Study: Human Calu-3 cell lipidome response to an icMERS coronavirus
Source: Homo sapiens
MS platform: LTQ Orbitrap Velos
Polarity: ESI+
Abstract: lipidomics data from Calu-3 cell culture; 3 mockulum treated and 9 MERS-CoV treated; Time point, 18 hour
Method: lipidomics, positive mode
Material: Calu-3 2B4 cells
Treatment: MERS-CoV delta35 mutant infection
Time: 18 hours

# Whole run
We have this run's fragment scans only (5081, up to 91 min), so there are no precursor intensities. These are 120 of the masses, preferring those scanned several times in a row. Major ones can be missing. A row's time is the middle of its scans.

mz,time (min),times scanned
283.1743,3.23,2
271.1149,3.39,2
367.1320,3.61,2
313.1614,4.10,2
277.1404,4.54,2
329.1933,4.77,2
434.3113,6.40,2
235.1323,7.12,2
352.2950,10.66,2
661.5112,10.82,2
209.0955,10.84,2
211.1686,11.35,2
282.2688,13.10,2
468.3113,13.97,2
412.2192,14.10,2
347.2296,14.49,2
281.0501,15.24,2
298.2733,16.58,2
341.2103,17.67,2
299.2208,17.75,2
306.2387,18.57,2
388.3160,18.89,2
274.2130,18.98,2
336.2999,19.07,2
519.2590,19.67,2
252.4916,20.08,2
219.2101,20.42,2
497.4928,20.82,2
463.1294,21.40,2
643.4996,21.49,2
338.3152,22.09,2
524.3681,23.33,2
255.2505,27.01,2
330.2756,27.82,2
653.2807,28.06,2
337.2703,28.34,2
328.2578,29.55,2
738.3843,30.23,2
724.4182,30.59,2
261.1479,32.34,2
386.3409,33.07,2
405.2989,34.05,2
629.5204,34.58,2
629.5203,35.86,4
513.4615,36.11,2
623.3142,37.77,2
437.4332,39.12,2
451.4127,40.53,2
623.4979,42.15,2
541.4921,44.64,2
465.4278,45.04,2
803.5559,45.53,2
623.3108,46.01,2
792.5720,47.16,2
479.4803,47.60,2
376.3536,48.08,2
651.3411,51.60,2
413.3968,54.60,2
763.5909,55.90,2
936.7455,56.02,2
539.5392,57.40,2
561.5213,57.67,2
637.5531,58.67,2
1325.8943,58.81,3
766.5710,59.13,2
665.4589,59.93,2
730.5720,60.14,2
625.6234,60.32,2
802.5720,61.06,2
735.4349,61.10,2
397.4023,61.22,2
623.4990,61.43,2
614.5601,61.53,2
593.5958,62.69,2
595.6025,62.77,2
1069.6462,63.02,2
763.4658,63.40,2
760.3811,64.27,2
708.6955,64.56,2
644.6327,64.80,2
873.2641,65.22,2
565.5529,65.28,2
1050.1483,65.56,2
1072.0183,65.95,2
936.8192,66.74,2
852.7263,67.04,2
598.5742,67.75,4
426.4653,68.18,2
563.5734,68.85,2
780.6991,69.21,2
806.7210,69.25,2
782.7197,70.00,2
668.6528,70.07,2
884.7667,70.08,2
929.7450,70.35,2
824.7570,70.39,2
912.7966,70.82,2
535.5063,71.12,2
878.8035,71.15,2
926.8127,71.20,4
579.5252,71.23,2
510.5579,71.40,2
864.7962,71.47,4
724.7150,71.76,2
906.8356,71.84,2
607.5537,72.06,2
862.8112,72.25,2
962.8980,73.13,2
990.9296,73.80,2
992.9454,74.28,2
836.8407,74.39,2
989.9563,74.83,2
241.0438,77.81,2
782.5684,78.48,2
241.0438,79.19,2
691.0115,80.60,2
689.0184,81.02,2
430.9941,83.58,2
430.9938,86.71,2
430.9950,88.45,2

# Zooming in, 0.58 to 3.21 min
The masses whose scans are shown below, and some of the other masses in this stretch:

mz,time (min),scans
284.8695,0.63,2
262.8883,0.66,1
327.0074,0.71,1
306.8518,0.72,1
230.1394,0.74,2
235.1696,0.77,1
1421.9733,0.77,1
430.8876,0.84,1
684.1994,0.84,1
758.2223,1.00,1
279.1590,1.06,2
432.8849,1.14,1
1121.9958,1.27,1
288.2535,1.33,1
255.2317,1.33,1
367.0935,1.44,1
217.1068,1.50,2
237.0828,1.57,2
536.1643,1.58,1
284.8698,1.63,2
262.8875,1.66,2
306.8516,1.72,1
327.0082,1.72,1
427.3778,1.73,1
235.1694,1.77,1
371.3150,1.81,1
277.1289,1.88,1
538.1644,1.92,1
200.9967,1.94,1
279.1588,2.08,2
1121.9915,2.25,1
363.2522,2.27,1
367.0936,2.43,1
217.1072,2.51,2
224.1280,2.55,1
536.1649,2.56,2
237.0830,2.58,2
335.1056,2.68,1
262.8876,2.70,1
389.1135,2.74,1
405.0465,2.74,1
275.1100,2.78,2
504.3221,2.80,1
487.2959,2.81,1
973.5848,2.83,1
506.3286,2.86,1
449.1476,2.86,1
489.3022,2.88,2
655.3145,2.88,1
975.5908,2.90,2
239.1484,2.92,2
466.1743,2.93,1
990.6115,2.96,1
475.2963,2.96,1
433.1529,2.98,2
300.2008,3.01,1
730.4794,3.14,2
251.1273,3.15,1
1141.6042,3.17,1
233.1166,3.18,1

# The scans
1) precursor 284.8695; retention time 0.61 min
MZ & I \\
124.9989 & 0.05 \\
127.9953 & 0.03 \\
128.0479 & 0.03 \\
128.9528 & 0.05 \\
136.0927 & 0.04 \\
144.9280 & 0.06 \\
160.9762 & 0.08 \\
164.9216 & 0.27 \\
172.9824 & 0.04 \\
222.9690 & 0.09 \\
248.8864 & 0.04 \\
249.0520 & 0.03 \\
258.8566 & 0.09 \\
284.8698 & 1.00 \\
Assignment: Reads as inorganic or metal-containing ion. Estimated probability 0.80.

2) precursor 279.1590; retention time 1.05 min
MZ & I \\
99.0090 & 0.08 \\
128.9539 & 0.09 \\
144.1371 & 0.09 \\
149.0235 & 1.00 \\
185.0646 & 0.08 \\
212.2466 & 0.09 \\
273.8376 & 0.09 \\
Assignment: Ion C16H23O4+, likely [M+H]+ of C16H22O4; structure open. Estimated probability 0.72. Likely class: Benzene and substituted derivatives. A better scan would help confirm this.
Peak assignments: 149.0235 C8H5O3+ (loss of C8H18O)
Chance of each structure for C16H22O4 [M+H]+: Diisobutyl phthalate, CC(C)COC(=O)c1ccccc1C(=O)OCC(C)C 0.17 | Octyl hydrogen phthalate, CCCCCCCCOC(=O)c1ccccc1C(=O)O 0.05 | Dibutyl phthalate, CCCCOC(=O)c1ccccc1C(=O)OCCCC 0.05 | other 0.73

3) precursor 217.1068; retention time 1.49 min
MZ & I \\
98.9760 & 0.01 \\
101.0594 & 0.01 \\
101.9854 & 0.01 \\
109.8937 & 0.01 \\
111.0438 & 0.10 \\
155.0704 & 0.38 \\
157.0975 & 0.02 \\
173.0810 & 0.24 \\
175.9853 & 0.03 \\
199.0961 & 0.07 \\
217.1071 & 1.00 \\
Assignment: [M+H]+ of C10H16O5; best candidate, uncertain: Lactone G (AA-DEG), O=C1CCCCC(=O)OCCOCCO1. A better scan would help confirm this. Estimated probability 0.56.
Peak assignments: 217.1071 C10H17O5+ (precursor) | 199.0961 C10H15O4+ (loss of H2O) | 173.0810 C8H13O4+ (loss of C2H4O) | 155.0704 C8H11O3+ (loss of C2H6O2) | 111.0438 C6H7O2+ (loss of C4H10O3)
Chance of each structure: Lactone G (AA-DEG), O=C1CCCCC(=O)OCCOCCO1 as [M+H]+ 0.56 | bis(2-hydroxyethyl) hexanedioate, O=C(CCCCC(=O)OCCO)OCCO as [M+H-H2O]+ 0.05 | other 0.39

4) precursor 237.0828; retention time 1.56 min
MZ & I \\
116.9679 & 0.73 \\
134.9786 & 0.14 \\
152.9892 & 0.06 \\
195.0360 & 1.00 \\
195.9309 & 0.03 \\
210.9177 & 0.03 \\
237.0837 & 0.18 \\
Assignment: Reads as inorganic or metal-containing ion. Estimated probability 0.93.

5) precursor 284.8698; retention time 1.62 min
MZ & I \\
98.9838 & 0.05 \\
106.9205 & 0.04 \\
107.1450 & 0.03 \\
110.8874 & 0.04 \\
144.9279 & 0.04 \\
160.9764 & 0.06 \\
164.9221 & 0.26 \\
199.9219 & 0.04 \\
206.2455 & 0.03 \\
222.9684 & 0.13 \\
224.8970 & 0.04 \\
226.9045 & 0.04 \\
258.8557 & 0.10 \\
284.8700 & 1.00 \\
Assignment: Reads as inorganic or metal-containing ion. Estimated probability 0.80.

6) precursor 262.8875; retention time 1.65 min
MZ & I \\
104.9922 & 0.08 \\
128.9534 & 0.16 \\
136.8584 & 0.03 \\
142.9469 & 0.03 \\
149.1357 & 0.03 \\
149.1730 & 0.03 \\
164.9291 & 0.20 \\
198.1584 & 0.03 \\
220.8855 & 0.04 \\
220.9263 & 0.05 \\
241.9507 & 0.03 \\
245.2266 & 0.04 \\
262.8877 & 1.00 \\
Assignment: Reads as inorganic or metal-containing ion. A better scan would help confirm this. Estimated probability 0.78.

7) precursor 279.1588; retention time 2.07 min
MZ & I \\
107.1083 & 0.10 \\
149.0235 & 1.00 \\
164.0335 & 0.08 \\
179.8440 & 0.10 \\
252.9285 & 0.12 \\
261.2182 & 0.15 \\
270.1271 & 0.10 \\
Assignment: Best ion formula, uncertain: C16H23O4+. Estimated probability 0.70. Likely class: Benzene and substituted derivatives.
Peak assignments: 149.0235 C8H5O3+ (loss of C8H18O)
Chance of each structure for C16H22O4 [M+H]+: Octyl hydrogen phthalate, CCCCCCCCOC(=O)c1ccccc1C(=O)O 0.16 | Diisobutyl phthalate, CC(C)COC(=O)c1ccccc1C(=O)OCC(C)C 0.03 | other 0.81

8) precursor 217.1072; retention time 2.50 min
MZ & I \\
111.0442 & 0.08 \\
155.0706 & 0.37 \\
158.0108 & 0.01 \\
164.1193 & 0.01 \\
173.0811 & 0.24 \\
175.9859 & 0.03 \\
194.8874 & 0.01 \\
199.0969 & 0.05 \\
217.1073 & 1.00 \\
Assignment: Precursor loses H2O to 199.0969. Formula candidates: C10H17O5+, score 0.81. If right, neutral C10H16O5, [M+H]+. If C10H17O5+: fragment formulas: 199.0969 C10H15O4+, 173.0811 C8H13O4+, 155.0706 C8H11O3+, 111.0442 C6H7O2+.

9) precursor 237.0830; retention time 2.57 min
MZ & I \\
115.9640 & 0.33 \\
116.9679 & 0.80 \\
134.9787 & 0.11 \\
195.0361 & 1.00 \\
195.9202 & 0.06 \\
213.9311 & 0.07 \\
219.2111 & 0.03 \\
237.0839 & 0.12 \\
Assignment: Reads as inorganic or metal-containing ion. Estimated probability 0.93.

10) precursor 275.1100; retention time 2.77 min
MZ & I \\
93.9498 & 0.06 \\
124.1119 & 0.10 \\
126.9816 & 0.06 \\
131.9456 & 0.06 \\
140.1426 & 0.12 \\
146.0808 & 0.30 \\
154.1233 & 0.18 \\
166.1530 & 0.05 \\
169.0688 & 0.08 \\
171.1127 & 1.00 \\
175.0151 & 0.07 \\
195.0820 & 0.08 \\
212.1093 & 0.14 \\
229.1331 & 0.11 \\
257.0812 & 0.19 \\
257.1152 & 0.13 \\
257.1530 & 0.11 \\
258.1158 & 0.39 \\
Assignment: Small ions: 171.1127 C8H15N2O2+, 146.0808 C6H12NO3+, 124.1119 C8H14N+.

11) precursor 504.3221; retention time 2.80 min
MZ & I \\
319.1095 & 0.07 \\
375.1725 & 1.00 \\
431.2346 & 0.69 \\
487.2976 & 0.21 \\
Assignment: Best ion formula, uncertain: C29H47NO4P+. Estimated probability 0.59.
Peak assignments: 487.2976 C29H44O4P+ (loss of NH3) | 431.2346 C25H36O4P+ (loss of C4H11N) | 375.1725 C21H28O4P+ (loss of C8H19N) | 319.1095 C17H20O4P+ (loss of C12H27N)
Chance of each structure for C29H43O4P [M+NH4]+: CC(C)(C)c1cc2c(c(C(C)(C)C)c1)OP(=O)(O)Oc1c(cc(C(C)(C)C)cc1C(C)(C)C)C2 0.47 | other 0.53

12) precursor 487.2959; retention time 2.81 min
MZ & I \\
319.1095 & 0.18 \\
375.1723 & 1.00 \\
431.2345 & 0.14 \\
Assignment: [M+H]+ of C29H43O4P; best candidate, uncertain: CC(C)(C)c1cc2c(c(C(C)(C)C)c1)OP(=O)(O)Oc1c(cc(C(C)(C)C)cc1C(C)(C)C)C2. Estimated probability 0.54. Likely class: Organic phosphoric acids and derivatives.
Peak assignments: 431.2345 C25H36O4P+ (loss of C4H8) | 375.1723 C21H28O4P+ (loss of C8H16) | 319.1095 C17H20O4P+ (loss of C12H24)
Chance of each structure for C29H43O4P [M+H]+: CC(C)(C)c1cc2c(c(C(C)(C)C)c1)OP(=O)(O)Oc1c(cc(C(C)(C)C)cc1C(C)(C)C)C2 0.54 | CC(C)(C)c1ccc2c(C(C)(C)C)c1Cc1c(C(C)(C)C)ccc(c1C(C)(C)C)OP(=O)(O)O2 0.04 | COP1(=O)Oc2c(cc(C(C)(C)C)cc2C(C)(C)C)-c2cc(C(C)(C)C)cc(C(C)(C)C)c2O1 0.04 | CC(C)(C)c1cc2c(c(C(C)(C)C)c1)Cc1c(cc(C(C)(C)C)cc1C(C)(C)C)OP(=O)(O)O2 0.04 | other 0.34

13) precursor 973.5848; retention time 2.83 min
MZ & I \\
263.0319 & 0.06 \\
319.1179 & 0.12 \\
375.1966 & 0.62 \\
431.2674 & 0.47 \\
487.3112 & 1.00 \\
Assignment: Best ion formula, uncertain: C58H87O8P2+. A better scan would help confirm this. Estimated probability 0.82.
Peak assignments: 431.2674 C19H45O6P2+ | 375.1966 C25H27O3+

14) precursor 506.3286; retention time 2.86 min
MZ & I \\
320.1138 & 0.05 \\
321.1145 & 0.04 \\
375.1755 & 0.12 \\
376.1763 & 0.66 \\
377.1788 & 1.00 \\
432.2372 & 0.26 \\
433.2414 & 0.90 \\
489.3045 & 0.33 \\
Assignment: Best ion formula, uncertain: C29H47NO4P+. The selected precursor is its M+2 isotope peak.

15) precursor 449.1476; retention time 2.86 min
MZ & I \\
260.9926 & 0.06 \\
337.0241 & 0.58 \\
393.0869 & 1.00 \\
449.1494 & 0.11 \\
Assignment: Best ion formula, uncertain: C19H31O8P2+. A better scan would help confirm this. Estimated probability 0.71.
Peak assignments: 449.1494 C19H31O8P2+ (precursor) | 393.0869 C15H23O8P2+ (loss of C4H8) | 337.0241 C11H15O8P2+ (loss of C8H16) | 260.9926 C5H11O8P2+ (loss of C14H20)
Chance of each structure for C19H30O8P2 [M+H]+: CC(C)(C)c1ccc(OP2(=O)OCC3(COP(=O)(O)OC3)CO2)c(C(C)(C)C)c1 0.32 | other 0.68

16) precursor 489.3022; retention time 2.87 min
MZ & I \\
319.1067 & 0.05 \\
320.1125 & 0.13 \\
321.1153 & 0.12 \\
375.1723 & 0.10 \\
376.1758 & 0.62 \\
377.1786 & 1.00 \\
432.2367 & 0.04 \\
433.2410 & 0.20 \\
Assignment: Best ion formula, uncertain: C29H44O4P+. The selected precursor is its M+2 isotope peak.

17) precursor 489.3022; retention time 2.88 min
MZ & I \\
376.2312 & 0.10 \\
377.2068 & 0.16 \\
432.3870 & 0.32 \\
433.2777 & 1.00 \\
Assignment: Best ion formula, uncertain: C29H44O4P+. The selected precursor is its M+2 isotope peak.

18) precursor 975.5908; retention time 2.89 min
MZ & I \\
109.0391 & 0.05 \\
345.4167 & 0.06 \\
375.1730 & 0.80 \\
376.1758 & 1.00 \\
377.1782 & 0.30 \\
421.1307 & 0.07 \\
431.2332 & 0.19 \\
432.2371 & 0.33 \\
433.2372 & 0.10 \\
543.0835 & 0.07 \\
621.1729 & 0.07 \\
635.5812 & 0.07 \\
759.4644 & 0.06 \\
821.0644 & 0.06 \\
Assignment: Best ion formula, uncertain: C58H87O8P2+. The selected precursor is its M+2 isotope peak.

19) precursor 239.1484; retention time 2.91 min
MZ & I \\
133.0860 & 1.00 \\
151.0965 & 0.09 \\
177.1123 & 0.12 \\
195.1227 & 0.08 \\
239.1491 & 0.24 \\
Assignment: [M+H]+ of C10H22O6; best candidate, uncertain: pentaethylene glycol, OCCOCCOCCOCCOCCO. Estimated probability 0.68. Likely class: Organooxygen compounds.
Peak assignments: 239.1491 C10H23O6+ (precursor) | 195.1227 C8H19O5+ (loss of C2H4O) | 177.1123 C8H17O4+ (loss of C2H6O2) | 151.0965 C6H15O4+ (loss of C4H8O2) | 133.0860 C6H13O3+ (loss of C4H10O3)
Chance of each structure for C10H22O6 [M+H]+: pentaethylene glycol, OCCOCCOCCOCCOCCO 0.68 | other 0.32

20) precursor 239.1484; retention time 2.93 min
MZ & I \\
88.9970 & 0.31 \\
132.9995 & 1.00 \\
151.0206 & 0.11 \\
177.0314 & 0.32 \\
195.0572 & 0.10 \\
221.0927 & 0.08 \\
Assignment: Composition C10H23O6+; not identified further. A better scan would help confirm this. Some main peaks are unassigned, so the spectrum may be mixed.

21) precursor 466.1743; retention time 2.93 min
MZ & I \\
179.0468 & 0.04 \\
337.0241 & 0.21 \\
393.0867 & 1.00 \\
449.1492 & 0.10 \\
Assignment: Precursor loses NH3 to 449.1492. Formula candidates: C19H34NO8P2+, score 0.20.

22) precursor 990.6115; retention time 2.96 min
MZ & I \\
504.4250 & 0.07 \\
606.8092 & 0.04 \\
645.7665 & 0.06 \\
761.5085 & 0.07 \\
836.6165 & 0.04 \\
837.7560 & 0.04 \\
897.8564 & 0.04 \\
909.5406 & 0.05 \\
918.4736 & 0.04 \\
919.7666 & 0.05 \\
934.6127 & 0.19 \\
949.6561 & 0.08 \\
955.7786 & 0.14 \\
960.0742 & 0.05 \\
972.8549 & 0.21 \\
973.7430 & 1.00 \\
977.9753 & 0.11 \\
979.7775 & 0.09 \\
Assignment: Best ion formula, uncertain: C58H90NO8P2+. This ion alone may not settle the call. Some main peaks are unassigned, so the spectrum may be mixed.

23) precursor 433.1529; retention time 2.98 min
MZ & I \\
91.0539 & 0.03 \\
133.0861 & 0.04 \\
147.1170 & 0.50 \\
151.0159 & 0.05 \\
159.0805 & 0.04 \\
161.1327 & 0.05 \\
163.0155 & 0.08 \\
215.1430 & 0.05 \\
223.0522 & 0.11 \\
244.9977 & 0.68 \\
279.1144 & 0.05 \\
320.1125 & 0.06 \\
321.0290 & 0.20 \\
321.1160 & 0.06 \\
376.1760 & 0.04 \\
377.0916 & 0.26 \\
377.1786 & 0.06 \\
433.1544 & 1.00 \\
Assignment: Precursor loses C4H8 to 377.0916. Small ions: 161.1327 C12H17+, 147.1170 C11H15+, 133.0861 C6H13O3+.

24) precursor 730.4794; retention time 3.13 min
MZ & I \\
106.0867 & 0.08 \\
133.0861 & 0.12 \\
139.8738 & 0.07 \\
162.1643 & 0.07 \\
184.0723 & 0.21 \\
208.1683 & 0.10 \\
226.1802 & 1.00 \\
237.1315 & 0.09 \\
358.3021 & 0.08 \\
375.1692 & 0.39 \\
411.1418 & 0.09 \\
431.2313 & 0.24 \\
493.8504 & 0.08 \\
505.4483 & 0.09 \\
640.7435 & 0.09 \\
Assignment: Small ions: 133.0861 C6H13O3+, 106.0867 C4H12NO2+.

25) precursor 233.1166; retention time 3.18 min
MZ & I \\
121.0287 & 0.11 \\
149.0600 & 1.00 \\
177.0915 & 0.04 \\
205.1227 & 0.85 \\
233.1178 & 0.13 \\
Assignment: [M+H-H2O]+ of C14H18O4; a weak lead is 5-(4-ethoxyphenyl)-3-methyl-5-oxopentanoic acid, CCOc1ccc(C(=O)CC(C)CC(=O)O)cc1 or something close to it. Estimated probability 0.52. Likely class: Organooxygen compounds.
Peak assignments: 233.1178 C14H17O3+ (precursor) | 205.1227 C13H17O2+ (loss of CO) | 149.0600 C9H9O2+ (loss of C5H8O) | 121.0287 C7H5O2+ (loss of C7H12O)
Chance of each structure for C14H18O4 [M+H-H2O]+: 5-(4-ethoxyphenyl)-3-methyl-5-oxopentanoic acid, CCOc1ccc(C(=O)CC(C)CC(=O)O)cc1 0.29 | other 0.71

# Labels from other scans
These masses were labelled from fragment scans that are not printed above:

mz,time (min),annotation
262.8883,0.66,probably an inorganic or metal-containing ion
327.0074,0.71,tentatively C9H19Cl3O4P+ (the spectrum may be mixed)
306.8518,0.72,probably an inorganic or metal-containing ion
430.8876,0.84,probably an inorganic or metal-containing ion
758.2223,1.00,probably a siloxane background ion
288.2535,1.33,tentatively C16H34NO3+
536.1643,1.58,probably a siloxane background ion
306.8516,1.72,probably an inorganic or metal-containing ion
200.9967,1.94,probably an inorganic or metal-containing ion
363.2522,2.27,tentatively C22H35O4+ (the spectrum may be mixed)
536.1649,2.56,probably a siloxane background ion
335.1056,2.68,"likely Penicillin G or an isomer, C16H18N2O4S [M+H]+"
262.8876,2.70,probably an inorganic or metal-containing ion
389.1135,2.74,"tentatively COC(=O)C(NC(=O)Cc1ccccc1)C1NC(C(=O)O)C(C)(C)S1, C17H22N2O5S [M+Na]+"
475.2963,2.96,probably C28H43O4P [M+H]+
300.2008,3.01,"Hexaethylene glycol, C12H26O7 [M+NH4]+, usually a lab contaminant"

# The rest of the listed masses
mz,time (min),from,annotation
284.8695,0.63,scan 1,probably an inorganic or metal-containing ion
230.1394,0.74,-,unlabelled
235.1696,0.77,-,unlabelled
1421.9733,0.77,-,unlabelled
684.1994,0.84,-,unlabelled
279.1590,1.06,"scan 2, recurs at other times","probably C16H22O4 [M+H]+ (perhaps background, or a peak's tail)"
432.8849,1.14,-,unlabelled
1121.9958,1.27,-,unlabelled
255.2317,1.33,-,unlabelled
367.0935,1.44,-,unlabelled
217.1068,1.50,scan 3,"tentatively Lactone G (AA-DEG), C10H16O5 [M+H]+, usually a lab contaminant"
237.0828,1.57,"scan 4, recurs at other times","probably an inorganic or metal-containing ion (perhaps background, or a peak's tail)"
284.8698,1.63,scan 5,probably an inorganic or metal-containing ion
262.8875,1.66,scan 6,probably an inorganic or metal-containing ion
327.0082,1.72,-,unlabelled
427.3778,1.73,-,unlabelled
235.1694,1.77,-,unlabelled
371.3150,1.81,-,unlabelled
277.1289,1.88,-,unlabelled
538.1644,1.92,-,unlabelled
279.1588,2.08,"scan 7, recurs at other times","tentatively C16H23O4+ (perhaps background, or a peak's tail)"
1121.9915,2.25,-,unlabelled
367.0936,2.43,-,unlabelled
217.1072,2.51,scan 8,unlabelled
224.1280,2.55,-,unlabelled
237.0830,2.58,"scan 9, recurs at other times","probably an inorganic or metal-containing ion (perhaps background, or a peak's tail)"
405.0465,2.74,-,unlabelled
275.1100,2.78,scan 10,unlabelled
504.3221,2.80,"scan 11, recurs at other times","tentatively C29H47NO4P+ (perhaps background, or a peak's tail)"
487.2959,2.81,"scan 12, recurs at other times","tentatively CC(C)(C)c1cc2c(c(C(C)(C)C)c1)OP(=O)(O)Oc1c(cc(C(C)(C)C)cc1C(C)(C)C)C2, C29H43O4P [M+H]+, usually a lab contaminant (perhaps background, or a peak's tail)"
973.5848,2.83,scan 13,tentatively C58H87O8P2+
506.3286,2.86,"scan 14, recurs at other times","perhaps an isotope peak of C29H47NO4P+ (perhaps background, or a peak's tail)"
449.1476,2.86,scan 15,tentatively C19H31O8P2+
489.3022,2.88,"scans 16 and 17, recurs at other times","perhaps an isotope peak of C29H44O4P+ (perhaps background, or a peak's tail)"
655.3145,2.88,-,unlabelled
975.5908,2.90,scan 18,perhaps an isotope peak of C58H87O8P2+
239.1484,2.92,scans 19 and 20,"tentatively pentaethylene glycol, C10H22O6 [M+H]+, usually a lab contaminant"
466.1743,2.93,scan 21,unlabelled
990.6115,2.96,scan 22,tentatively C58H90NO8P2+ (the spectrum may be mixed)
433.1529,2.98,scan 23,unlabelled
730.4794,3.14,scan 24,unlabelled
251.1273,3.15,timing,probably [M+H]+ of the molecule that gives 233.1166 (C14H18O4)
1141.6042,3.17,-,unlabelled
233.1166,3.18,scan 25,"tentatively 5-(4-ethoxyphenyl)-3-methyl-5-oxopentanoic acid or an isomer, C14H18O4 [M+H-H2O]+"

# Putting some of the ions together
- At 3.18 min, 2 masses probably come from one molecule, tentatively 5-(4-ethoxyphenyl)-3-methyl-5-oxopentanoic acid or an isomer (C14H18O4): 233.1166 [M+H-H2O]+ and 251.1273 [M+H]+.